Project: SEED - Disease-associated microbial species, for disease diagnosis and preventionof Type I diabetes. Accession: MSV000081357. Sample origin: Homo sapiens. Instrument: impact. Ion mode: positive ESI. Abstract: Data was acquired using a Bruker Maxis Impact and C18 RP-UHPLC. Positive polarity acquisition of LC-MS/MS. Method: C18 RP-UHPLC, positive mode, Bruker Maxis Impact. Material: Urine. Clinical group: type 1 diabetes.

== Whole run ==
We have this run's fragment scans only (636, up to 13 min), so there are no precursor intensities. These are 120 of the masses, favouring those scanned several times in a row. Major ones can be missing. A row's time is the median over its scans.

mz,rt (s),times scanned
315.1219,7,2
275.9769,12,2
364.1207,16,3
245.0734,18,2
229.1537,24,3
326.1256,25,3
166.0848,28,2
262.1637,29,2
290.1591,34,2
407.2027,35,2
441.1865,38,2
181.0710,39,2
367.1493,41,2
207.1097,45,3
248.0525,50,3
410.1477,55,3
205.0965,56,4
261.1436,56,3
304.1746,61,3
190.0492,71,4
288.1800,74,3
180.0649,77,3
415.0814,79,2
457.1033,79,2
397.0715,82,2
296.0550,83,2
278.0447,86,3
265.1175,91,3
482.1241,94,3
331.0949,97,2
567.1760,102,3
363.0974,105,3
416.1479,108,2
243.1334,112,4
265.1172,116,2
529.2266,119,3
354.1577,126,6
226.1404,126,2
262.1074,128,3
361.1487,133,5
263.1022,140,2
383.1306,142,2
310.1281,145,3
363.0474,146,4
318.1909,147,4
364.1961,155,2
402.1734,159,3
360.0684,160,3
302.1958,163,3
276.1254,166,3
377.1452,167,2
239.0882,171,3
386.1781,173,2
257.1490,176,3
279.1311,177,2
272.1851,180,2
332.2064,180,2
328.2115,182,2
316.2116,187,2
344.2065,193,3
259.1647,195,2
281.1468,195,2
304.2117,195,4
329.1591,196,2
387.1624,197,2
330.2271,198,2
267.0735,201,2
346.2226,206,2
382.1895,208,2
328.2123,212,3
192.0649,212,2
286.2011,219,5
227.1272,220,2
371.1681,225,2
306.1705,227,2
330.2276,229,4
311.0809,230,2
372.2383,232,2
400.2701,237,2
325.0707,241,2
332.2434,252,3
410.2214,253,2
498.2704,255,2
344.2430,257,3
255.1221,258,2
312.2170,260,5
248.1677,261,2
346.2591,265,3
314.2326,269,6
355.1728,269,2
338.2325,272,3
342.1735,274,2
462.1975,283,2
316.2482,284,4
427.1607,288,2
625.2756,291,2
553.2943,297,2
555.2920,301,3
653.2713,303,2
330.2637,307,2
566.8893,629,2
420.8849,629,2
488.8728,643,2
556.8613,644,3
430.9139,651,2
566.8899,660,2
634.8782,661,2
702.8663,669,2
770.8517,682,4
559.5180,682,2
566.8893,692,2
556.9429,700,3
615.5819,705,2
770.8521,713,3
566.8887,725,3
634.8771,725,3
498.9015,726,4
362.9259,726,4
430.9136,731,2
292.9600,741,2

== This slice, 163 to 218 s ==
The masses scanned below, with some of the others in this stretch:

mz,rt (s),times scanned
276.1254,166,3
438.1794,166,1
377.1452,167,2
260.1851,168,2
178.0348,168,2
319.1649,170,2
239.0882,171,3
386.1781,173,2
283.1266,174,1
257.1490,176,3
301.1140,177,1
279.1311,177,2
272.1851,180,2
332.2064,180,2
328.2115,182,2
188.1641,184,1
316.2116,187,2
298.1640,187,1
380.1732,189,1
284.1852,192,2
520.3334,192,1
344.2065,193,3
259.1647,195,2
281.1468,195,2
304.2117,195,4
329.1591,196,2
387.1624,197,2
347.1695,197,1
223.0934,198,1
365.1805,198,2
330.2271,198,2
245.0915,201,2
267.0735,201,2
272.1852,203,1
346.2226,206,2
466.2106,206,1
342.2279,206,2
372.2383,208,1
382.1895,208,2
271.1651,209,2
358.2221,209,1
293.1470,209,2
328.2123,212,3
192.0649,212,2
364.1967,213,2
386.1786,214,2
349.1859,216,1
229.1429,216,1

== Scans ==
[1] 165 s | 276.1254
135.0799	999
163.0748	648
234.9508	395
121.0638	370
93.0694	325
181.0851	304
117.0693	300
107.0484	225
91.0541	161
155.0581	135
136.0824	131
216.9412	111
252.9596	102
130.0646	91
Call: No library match. No confident formula. Low-mass fragments fit 130.0646 C9H8N+, 117.0693 C9H9+, 93.0694 C7H9+, 91.0541 C7H7+.

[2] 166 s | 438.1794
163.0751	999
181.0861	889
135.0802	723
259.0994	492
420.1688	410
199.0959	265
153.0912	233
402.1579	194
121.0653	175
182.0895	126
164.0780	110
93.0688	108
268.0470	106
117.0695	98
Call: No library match. Ranked ion formulas (unconfirmed): C20H29N3O6P+ 0.13. Precursor loses H2O to 420.1688, 2 H2O to 402.1579. Low-mass fragments fit 121.0653 C8H9O+, 117.0695 C9H9+.

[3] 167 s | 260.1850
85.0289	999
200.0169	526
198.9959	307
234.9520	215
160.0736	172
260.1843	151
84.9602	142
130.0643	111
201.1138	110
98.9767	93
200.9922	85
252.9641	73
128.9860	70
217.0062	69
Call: Best ion formula, uncertain: C13H26NO4+.

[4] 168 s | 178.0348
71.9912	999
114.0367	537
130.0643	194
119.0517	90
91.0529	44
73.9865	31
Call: [M+H]+ of C6H11NOS2, probably sulforaphane, C[S+]([O-])CCCCN=C=S.
Assigned peaks:
  71.9912 = C2H2NS+
  114.0367 = C5H8NS+ (*CCCCN=C=S)
  119.0517 = C5H11OS+ (*CCCC[S+](C)[O-])
Possible structures for C6H11NOS2 [M+H]+ (probability):
  84% sulforaphane, C[S+]([O-])CCCCN=C=S
  3% 1-isothiocyanato-3-methylsulfinylbutane, CC(CCN=C=S)S(C)=O
  13% none of these

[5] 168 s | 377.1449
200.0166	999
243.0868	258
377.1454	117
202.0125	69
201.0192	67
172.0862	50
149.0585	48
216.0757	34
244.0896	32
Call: [M+H]+ of C17H20N4O6, probably Riboflavin, Cc1cc2nc3c(=O)[nH]c(=O)nc-3n(CC(O)C(O)C(O)CO)c2cc1C. Likely class: Pteridines and derivatives.
Assigned peaks:
  149.0585 = C9H9O2+
  172.0862 = C10H10N3+
  200.0166 = C5H4N4O5+•
  377.1454 = precursor
Possible structures for C17H20N4O6 [M+H]+ (probability):
  84% Riboflavin, Cc1cc2nc3c(=O)[nH]c(=O)nc-3n(CC(O)C(O)C(O)CO)c2cc1C
  4% Cc1ccc2c(nc3c(=O)[nH]c(=O)nc-3n2CC(O)C(O)C(O)CO)c1C
  12% none of these

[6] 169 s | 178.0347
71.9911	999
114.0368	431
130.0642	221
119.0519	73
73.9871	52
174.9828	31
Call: Best ion formula, uncertain: C6H12NOS2+. Possibly formed in the source.
Assigned peaks:
  71.9911 = C2H2NS+
  114.0368 = C5H8NS+ (loss of CH4OS)
  119.0519 = C5H11OS+ (loss of CHNS)

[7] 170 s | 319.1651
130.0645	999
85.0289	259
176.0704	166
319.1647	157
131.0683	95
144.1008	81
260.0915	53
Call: Tentatively C[N+](C)(C)CC(CC(=O)[O-])OC(=O)Cc1c[nH]c2ccccc12 (C17H22N2O4, [M+H]+). Likely class: Indoles and derivatives.
Assigned peaks:
  85.0289 = C4H5O2+
  130.0645 = C9H8N+
  144.1008 = C7H14NO2+
  176.0704 = C10H10NO2+
  260.0915 = C14H14NO4+ (loss of C3H9N)
  319.1647 = precursor
Possible structures for C17H22N2O4 [M+H]+ (probability):
  64% C[N+](C)(C)CC(CC(=O)[O-])OC(=O)Cc1c[nH]c2ccccc12
  36% none of these

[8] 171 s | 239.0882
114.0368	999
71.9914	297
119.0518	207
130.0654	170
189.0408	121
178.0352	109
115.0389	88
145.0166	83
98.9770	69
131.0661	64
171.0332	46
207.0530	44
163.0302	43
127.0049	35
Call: Best ion formula, uncertain: C8H19N2O2S2+.
Assigned peaks:
  114.0368 = C5H8NS+
  119.0518 = C5H11OS+
  178.0352 = C6H12NOS2+ (loss of C2H7NO)

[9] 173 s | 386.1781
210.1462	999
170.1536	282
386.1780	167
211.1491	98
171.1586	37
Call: Best ion formula, uncertain: C16H29NNaO8+.
Assigned peaks:
  170.1536 = C10H20NO+
  210.1462 = C10H21NNaO2+
  386.1780 = precursor

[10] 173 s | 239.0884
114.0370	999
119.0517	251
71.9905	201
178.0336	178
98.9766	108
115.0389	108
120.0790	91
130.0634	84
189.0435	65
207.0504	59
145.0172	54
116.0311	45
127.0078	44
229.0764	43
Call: Best ion formula, uncertain: C8H19N2O2S2+.
Assigned peaks:
  71.9905 = C2H2NS+
  98.9766 = C3HNOS+•
  114.0370 = C5H8NS+
  119.0517 = C5H11OS+

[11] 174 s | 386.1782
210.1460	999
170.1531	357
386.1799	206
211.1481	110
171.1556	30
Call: Best ion formula, uncertain: C16H29NNaO8+.
Assigned peaks:
  170.1531 = C10H20NO+
  210.1460 = C10H21NNaO2+
  386.1799 = precursor

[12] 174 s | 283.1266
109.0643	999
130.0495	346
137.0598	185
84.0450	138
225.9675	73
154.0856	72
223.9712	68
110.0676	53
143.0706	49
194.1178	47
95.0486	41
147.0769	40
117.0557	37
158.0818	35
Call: Best ion formula, uncertain: C13H19N2O5+. A better scan would help confirm this.
Assigned peaks:
  84.0450 = C4H6NO+
  95.0486 = C6H7O+
  109.0643 = C7H9O+
  130.0495 = C5H8NO3+
  137.0598 = C8H9O2+
  143.0706 = C7H11O3+
  154.0856 = C8H12NO2+
  194.1178 = C11H16NO2+ (loss of C2H3NO3)

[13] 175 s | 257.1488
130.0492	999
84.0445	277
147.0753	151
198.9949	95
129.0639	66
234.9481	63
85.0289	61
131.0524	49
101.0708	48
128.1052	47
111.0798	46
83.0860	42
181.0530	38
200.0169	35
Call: C12H21N2O4+; most likely C12H20N2O4 as [M+H]+. No structure assigned. Likely class: Carboxylic acids and derivatives.
Assigned peaks:
  83.0860 = C6H11+
  84.0445 = C4H6NO+
  85.0289 = C4H5O2+
  101.0708 = C4H9N2O+
  111.0798 = C7H11O+
  130.0492 = C5H8NO3+
  147.0753 = C5H11N2O3+
Possible structures for C12H20N2O4 [M+H]+ (probability):
  15% N(2)-[(2E)-3-methylhex-2-enoyl]-glutamine, CCCC(C)=CC(=O)NC(CCC(N)=O)C(=O)O
  14% 5-amino-2-(hept-2-enoylamino)-5-oxopentanoic acid, CCCCC=CC(=O)NC(CCC(N)=O)C(=O)O (in silico)
  71% none of these

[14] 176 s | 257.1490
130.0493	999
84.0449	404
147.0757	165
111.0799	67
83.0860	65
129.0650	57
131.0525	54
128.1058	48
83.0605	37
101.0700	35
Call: C12H21N2O4+; most likely C12H20N2O4 as [M+H]+. No structure assigned. Likely class: Carboxylic acids and derivatives.
Assigned peaks:
  83.0860 = C6H11+
  84.0449 = C4H6NO+
  111.0799 = C7H11O+
  128.1058 = C7H14NO+
  129.0650 = C5H9N2O2+
  130.0493 = C5H8NO3+
  147.0757 = C5H11N2O3+
Possible structures for C12H20N2O4 [M+H]+ (probability):
  17% N(2)-[(2E)-3-methylhex-2-enoyl]-glutamine, CCCC(C)=CC(=O)NC(CCC(N)=O)C(=O)O
  6% 5-amino-2-(hept-2-enoylamino)-5-oxopentanoic acid, CCCCC=CC(=O)NC(CCC(N)=O)C(=O)O (in silico)
  77% none of these

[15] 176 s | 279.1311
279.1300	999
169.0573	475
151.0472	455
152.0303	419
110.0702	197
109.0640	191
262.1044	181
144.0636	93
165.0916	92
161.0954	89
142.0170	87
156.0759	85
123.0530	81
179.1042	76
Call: Appears at about the same time as scan 13, and the two masses fit one molecule, C12H20N2O4, as [M+H]+ there and [M+Na]+ here. That would make the ion C12H20N2NaO4+.
Assigned peaks:
  109.0640 = C7H9O+
  123.0530 = C4H8N2NaO+
  144.0636 = C4H11NNaO3+
  151.0472 = C5H8N2NaO2+
  152.0303 = C5H7NNaO3+
  161.0954 = C11H13O+
  165.0916 = C10H13O2+
  169.0573 = C5H10N2NaO3+
  179.1042 = C9H16NaO2+
  262.1044 = C12H17NNaO4+ (loss of NH3)
  279.1300 = precursor
Possible structures for C12H20N2O4 [M+Na]+ (probability):
  11% C=CCCCCC(=O)NC(CCC(N)=O)C(=O)O (in silico)
  10% N(2)-[(2E)-3-methylhex-2-enoyl]-glutamine, CCCC(C)=CC(=O)NC(CCC(N)=O)C(=O)O
  79% none of these

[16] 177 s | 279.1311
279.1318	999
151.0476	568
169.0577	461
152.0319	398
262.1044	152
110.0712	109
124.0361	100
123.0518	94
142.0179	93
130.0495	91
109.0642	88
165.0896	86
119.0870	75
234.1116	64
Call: Elutes with scan 13, and together they fit one molecule, C12H20N2O4, as [M+H]+ there and [M+Na]+ here. The ion is then C12H20N2NaO4+.
Assigned peaks:
  109.0642 = C7H9O+
  123.0518 = C4H8N2NaO+
  124.0361 = C4H7NNaO2+
  130.0495 = C5H8NO3+
  151.0476 = C5H8N2NaO2+
  152.0319 = C5H7NNaO3+
  165.0896 = C10H13O2+
  169.0577 = C5H10N2NaO3+
  262.1044 = C12H17NNaO4+ (loss of NH3)
  279.1318 = precursor
Possible structures for C12H20N2O4 [M+Na]+ (probability):
  12% 5-amino-2-(hept-2-enoylamino)-5-oxopentanoic acid, CCCCC=CC(=O)NC(CCC(N)=O)C(=O)O (in silico)
  4% N(2)-[(2E)-3-methylhex-2-enoyl]-glutamine, CCCC(C)=CC(=O)NC(CCC(N)=O)C(=O)O
  84% none of these

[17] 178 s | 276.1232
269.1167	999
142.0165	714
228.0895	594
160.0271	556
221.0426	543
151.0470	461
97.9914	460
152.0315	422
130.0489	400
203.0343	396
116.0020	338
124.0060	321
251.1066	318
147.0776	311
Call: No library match. No confident formula.

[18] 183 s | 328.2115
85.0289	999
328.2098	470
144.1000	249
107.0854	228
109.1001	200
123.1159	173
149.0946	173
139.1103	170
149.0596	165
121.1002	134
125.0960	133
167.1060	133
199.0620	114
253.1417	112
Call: The ion is C17H30NO5+. Likely class: Fatty Acyls.
Assigned peaks:
  85.0289 = C4H5O2+
  107.0854 = C8H11+
  109.1001 = C8H13+
  121.1002 = C9H13+
  123.1159 = C9H15+
  125.0960 = C8H13O+
  139.1103 = C9H15O+
  149.0596 = C9H9O2+
  149.0946 = C10H13O+
  167.1060 = C10H15O2+
  253.1417 = C14H21O4+ (loss of C3H9NO)
  328.2098 = precursor

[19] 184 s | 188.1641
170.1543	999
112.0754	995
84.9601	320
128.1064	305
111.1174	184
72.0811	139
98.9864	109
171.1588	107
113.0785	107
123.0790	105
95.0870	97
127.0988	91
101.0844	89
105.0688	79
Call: C10H22NO2+; most likely C10H21NO2 as [M+H]+. No structure assigned. Much of the strong signal is not assigned to this ion.

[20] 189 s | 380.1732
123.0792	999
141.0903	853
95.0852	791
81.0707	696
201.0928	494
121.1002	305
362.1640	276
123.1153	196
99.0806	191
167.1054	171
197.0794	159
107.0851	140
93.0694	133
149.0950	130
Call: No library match. Ranked ion formulas (unconfirmed): C16H30NO7S+ 0.72. The first would be C16H29NO7S as [M+H]+. If C16H30NO7S+: peaks explained: 362.1640 C16H28NO6S+, 201.0928 C10H17O2S+, 197.0794 C10H13O4+, 167.1054 C10H15O2+, 149.0950 C10H13O+, 141.0903 C8H13O2+, 123.1153 C9H15+, 123.0792 C8H11O+, 121.1002 C9H13+, 107.0851 C8H11+, 99.0806 C6H11O+, 95.0852 C7H11+, 93.0694 C7H9+, 81.0707 C6H9+. Precursor loses H2O to 362.1640.

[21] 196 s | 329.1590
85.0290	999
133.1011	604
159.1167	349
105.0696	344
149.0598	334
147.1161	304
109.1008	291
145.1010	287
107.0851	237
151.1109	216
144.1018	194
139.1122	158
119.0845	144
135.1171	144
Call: The ion is C16H25O7+.
Assigned peaks:
  85.0290 = C4H5O2+
  105.0696 = C8H9+
  107.0851 = C8H11+
  109.1008 = C8H13+
  119.0845 = C9H11+
  133.1011 = C10H13+
  135.1171 = C10H15+
  139.1122 = C9H15O+
  145.1010 = C11H13+
  147.1161 = C11H15+
  149.0598 = C9H9O2+
  151.1109 = C10H15O+
  159.1167 = C12H15+

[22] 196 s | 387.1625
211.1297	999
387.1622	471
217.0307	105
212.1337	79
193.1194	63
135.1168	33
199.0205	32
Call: C16H28NaO9+; most likely C16H28O9 as [M+Na]+. No structure assigned.
Assigned peaks:
  193.1194 = C10H18NaO2+
  211.1297 = C10H20NaO3+
  217.0307 = C6H10NaO7+
  387.1622 = precursor

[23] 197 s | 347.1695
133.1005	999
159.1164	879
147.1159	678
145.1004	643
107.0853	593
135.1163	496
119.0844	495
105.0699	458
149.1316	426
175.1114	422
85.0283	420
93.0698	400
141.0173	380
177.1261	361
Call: The ion is C16H27O8+.
Assigned peaks:
  85.0283 = C4H5O2+
  93.0698 = C7H9+
  105.0699 = C8H9+
  107.0853 = C8H11+
  119.0844 = C9H11+
  133.1005 = C10H13+
  135.1163 = C10H15+
  141.0173 = C6H5O4+
  145.1004 = C11H13+
  147.1159 = C11H15+
  149.1316 = C11H17+
  159.1164 = C12H15+
  175.1114 = C12H15O+
  177.1261 = C12H17O+

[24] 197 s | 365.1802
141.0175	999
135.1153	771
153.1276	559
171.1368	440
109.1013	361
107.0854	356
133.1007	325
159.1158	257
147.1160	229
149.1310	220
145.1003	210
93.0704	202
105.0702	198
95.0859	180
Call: Appears at about the same time as scan 22, and together they fit one molecule, C16H28O9, as [M+Na]+ there and [M+H]+ here. That would make the ion C16H29O9+.
Assigned peaks:
  93.0704 = C7H9+
  95.0859 = C7H11+
  105.0702 = C8H9+
  107.0854 = C8H11+
  109.1013 = C8H13+
  133.1007 = C10H13+
  135.1153 = C10H15+
  141.0175 = C6H5O4+
  145.1003 = C11H13+
  147.1160 = C11H15+
  149.1310 = C11H17+
  153.1276 = C10H17O+
  159.1158 = C12H15+
  171.1368 = C10H19O2+

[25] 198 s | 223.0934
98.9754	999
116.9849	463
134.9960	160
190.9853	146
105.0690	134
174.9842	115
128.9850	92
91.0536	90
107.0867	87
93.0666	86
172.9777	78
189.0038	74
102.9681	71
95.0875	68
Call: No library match. No confident formula.

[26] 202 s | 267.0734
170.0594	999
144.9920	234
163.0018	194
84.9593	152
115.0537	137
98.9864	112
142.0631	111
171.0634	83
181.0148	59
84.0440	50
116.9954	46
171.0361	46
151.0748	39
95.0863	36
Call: C13H12N2NaO3+; most likely C13H12N2O3 as [M+Na]+. No structure assigned. Likely class: Carboxylic acids and derivatives.
Assigned peaks:
  84.0440 = C4H6NO+
  115.0537 = C9H7+
  142.0631 = C8H9NNa+
  170.0594 = C11H8NO+ (loss of C2H4NNaO2)
Possible structures for C13H12N2O3 [M+Na]+ (probability):
  49% Indolyl-3-acryloylglycine, O=C(O)CNC(=O)C=Cc1c[nH]c2ccccc12
  18% 2-[3-(1H-indol-2-yl)prop-2-enoylamino]acetic acid, O=C(O)CNC(=O)C=Cc1cc2ccccc2[nH]1
  33% none of these

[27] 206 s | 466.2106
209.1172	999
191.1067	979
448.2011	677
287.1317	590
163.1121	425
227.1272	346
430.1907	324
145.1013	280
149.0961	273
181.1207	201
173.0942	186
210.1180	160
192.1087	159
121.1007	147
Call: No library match. Ranked ion formulas (unconfirmed): C22H33N3O6P+ 0.08. Precursor loses H2O to 448.2011, 2 H2O to 430.1907. Low-mass fragments fit 163.1121 C11H15O+, 145.1013 C11H13+, 121.1007 C9H13+.

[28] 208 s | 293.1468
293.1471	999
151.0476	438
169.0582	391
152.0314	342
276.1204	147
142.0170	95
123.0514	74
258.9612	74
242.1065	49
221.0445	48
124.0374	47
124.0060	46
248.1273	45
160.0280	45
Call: C13H22N2NaO4+; most likely C13H22N2O4 as [M+Na]+. No structure assigned. Likely class: Carboxylic acids and derivatives.
Assigned peaks:
  124.0374 = C4H7NNaO2+
  151.0476 = C5H8N2NaO2+
  152.0314 = C5H7NNaO3+
  169.0582 = C5H10N2NaO3+
  276.1204 = C13H19NNaO4+ (loss of NH3)
  293.1471 = precursor

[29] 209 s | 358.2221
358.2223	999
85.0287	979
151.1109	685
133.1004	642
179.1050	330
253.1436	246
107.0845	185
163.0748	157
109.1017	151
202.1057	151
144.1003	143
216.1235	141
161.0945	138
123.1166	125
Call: CAR 11:2;O2, C18H31NO6, [M+H]+; acylcarnitine by its class-specific fragments. The places of the oxygens and of any double bond are not determined.
Assigned peaks:
  85.0287 = C4H5O2+
  107.0845 = C8H11+
  109.1017 = C8H13+
  123.1166 = C9H15+
  133.1004 = C10H13+
  151.1109 = C10H15O+
  161.0945 = C11H13O+
  163.0748 = C10H11O2+
  179.1050 = C11H15O2+
  202.1057 = C9H16NO4+
  216.1235 = C10H18NO4+
  253.1436 = C14H21O4+
  358.2223 = precursor

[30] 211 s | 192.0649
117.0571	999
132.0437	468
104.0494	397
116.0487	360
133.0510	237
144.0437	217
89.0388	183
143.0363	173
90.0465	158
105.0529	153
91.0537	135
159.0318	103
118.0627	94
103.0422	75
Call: The ion is C10H10NO3+. Likely class: Indoles and derivatives.
Assigned peaks:
  89.0388 = C7H5+
  90.0465 = C7H6+•
  91.0537 = C7H7+
  104.0494 = C7H6N+ (loss of C3H4O3)
  116.0487 = C8H6N+ (loss of C2H4O3)
  117.0571 = C8H7N+•
  132.0437 = C8H6NO+ (loss of C2H4O2)
  133.0510 = C8H7NO+•
  143.0363 = C9H5NO+•
  144.0437 = C9H6NO+ (loss of CH4O2)
  159.0318 = C9H5NO2+•

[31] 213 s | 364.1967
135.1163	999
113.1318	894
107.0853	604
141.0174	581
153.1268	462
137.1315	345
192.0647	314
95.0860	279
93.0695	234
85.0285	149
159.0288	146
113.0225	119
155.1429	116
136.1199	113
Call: The ion is C16H30NO8+.
Assigned peaks:
  85.0285 = C4H5O2+
  93.0695 = C7H9+
  95.0860 = C7H11+
  107.0853 = C8H11+
  113.0225 = C5H5O3+
  113.1318 = C8H17+
  135.1163 = C10H15+
  137.1315 = C10H17+
  141.0174 = C6H5O4+
  153.1268 = C10H17O+
  155.1429 = C10H19O+
  159.0288 = C6H7O5+
  192.0647 = C10H10NO3+

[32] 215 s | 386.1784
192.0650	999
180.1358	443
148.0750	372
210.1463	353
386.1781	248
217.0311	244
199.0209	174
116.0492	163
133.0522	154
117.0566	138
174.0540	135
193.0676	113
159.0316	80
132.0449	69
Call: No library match. No confident formula. Precursor loses C6H8O6 to 210.1463. Low-mass fragments fit 116.0492 C8H6N+.

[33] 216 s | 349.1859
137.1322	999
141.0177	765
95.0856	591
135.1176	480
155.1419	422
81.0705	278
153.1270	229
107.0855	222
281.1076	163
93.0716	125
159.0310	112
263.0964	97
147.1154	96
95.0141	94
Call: C16H29O8+; most likely C16H28O8 as [M+H]+. No structure assigned.
Assigned peaks:
  81.0705 = C6H9+
  95.0856 = C7H11+
  107.0855 = C8H11+
  135.1176 = C10H15+
  137.1322 = C10H17+
  141.0177 = C6H5O4+
  147.1154 = C11H15+
  153.1270 = C10H17O+
  155.1419 = C10H19O+

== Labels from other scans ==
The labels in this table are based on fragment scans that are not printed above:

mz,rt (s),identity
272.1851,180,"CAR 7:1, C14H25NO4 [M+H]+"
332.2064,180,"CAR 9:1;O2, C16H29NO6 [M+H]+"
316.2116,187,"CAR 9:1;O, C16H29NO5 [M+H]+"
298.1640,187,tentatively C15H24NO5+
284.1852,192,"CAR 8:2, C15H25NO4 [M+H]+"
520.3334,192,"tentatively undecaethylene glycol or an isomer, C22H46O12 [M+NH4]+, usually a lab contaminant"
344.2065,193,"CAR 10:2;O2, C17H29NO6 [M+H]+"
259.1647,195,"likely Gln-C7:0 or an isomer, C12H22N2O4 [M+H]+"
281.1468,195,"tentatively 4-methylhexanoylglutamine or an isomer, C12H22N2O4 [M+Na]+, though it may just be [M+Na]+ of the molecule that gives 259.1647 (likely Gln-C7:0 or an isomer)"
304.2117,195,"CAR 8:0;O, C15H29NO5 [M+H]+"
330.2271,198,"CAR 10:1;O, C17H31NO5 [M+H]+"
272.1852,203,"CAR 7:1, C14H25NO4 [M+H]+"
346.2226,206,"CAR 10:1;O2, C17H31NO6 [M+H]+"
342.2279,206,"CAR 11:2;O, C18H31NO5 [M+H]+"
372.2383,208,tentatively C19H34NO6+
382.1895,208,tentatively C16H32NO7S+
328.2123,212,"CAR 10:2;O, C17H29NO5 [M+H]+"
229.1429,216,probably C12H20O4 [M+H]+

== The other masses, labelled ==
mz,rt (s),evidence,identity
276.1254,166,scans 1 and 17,unknown
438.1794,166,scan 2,unknown
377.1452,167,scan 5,"likely Riboflavin, C17H20N4O6 [M+H]+"
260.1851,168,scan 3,tentatively C13H26NO4+
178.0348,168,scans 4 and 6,"likely sulforaphane, C6H11NOS2 [M+H]+"
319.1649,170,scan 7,"tentatively C[N+](C)(C)CC(CC(=O)[O-])OC(=O)Cc1c[nH]c2ccccc12, C17H22N2O4 [M+H]+"
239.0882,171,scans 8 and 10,tentatively C8H19N2O2S2+
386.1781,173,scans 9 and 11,tentatively C16H29NNaO8+
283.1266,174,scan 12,tentatively C13H19N2O5+
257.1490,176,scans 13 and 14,probably C12H20N2O4 [M+H]+
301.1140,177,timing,probably [M+2Na-H]+ of the molecule that gives 257.1490 (C12H20N2O4)
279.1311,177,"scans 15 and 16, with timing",probably [M+Na]+ of the molecule that gives 257.1490 (C12H20N2O4)
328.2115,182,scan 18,C17H30NO5+
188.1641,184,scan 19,probably C10H21NO2 [M+H]+ (the spectrum may be mixed)
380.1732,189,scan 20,unknown
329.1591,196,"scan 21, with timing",probably [M+H-2H2O]+ of the molecule that gives 365.1805 (C16H28O9)
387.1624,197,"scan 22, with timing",probably [M+Na]+ of the molecule that gives 365.1805 (C16H28O9)
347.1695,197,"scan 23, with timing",probably [M+H-H2O]+ of the molecule that gives 365.1805 (C16H28O9)
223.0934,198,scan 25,unknown
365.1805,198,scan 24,probably C16H28O9 [M+H]+
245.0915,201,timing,probably [M+H]+ of the molecule that gives 267.0735 (C13H12N2O3)
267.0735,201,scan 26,probably C13H12N2O3 [M+Na]+
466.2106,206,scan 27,unknown
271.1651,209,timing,probably [M+H]+ of the molecule that gives 293.1470 (C13H22N2O4)
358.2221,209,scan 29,"CAR 11:2;O2, C18H31NO6 [M+H]+"
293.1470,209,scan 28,probably C13H22N2O4 [M+Na]+
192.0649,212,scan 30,C10H10NO3+
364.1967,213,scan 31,C16H30NO8+
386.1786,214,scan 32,unknown
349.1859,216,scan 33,probably C16H28O8 [M+H]+

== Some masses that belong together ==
- At 176 s, 3 masses probably come from one molecule, C12H20N2O4: 257.1490 [M+H]+, 279.1311 [M+Na]+ and 301.1140 [M+2Na-H]+.
- At 198 s, 4 masses probably come from one molecule, C16H28O9: 365.1805 [M+H]+, 387.1624 [M+Na]+, 347.1695 [M+H-H2O]+ and 329.1591 [M+H-2H2O]+.
- At 201 s, 2 masses probably come from one molecule, C13H12N2O3: 267.0735 [M+Na]+ and 245.0915 [M+H]+.
- At 209 s, 2 masses probably come from one molecule, C13H22N2O4: 293.1470 [M+Na]+ and 271.1651 [M+H]+.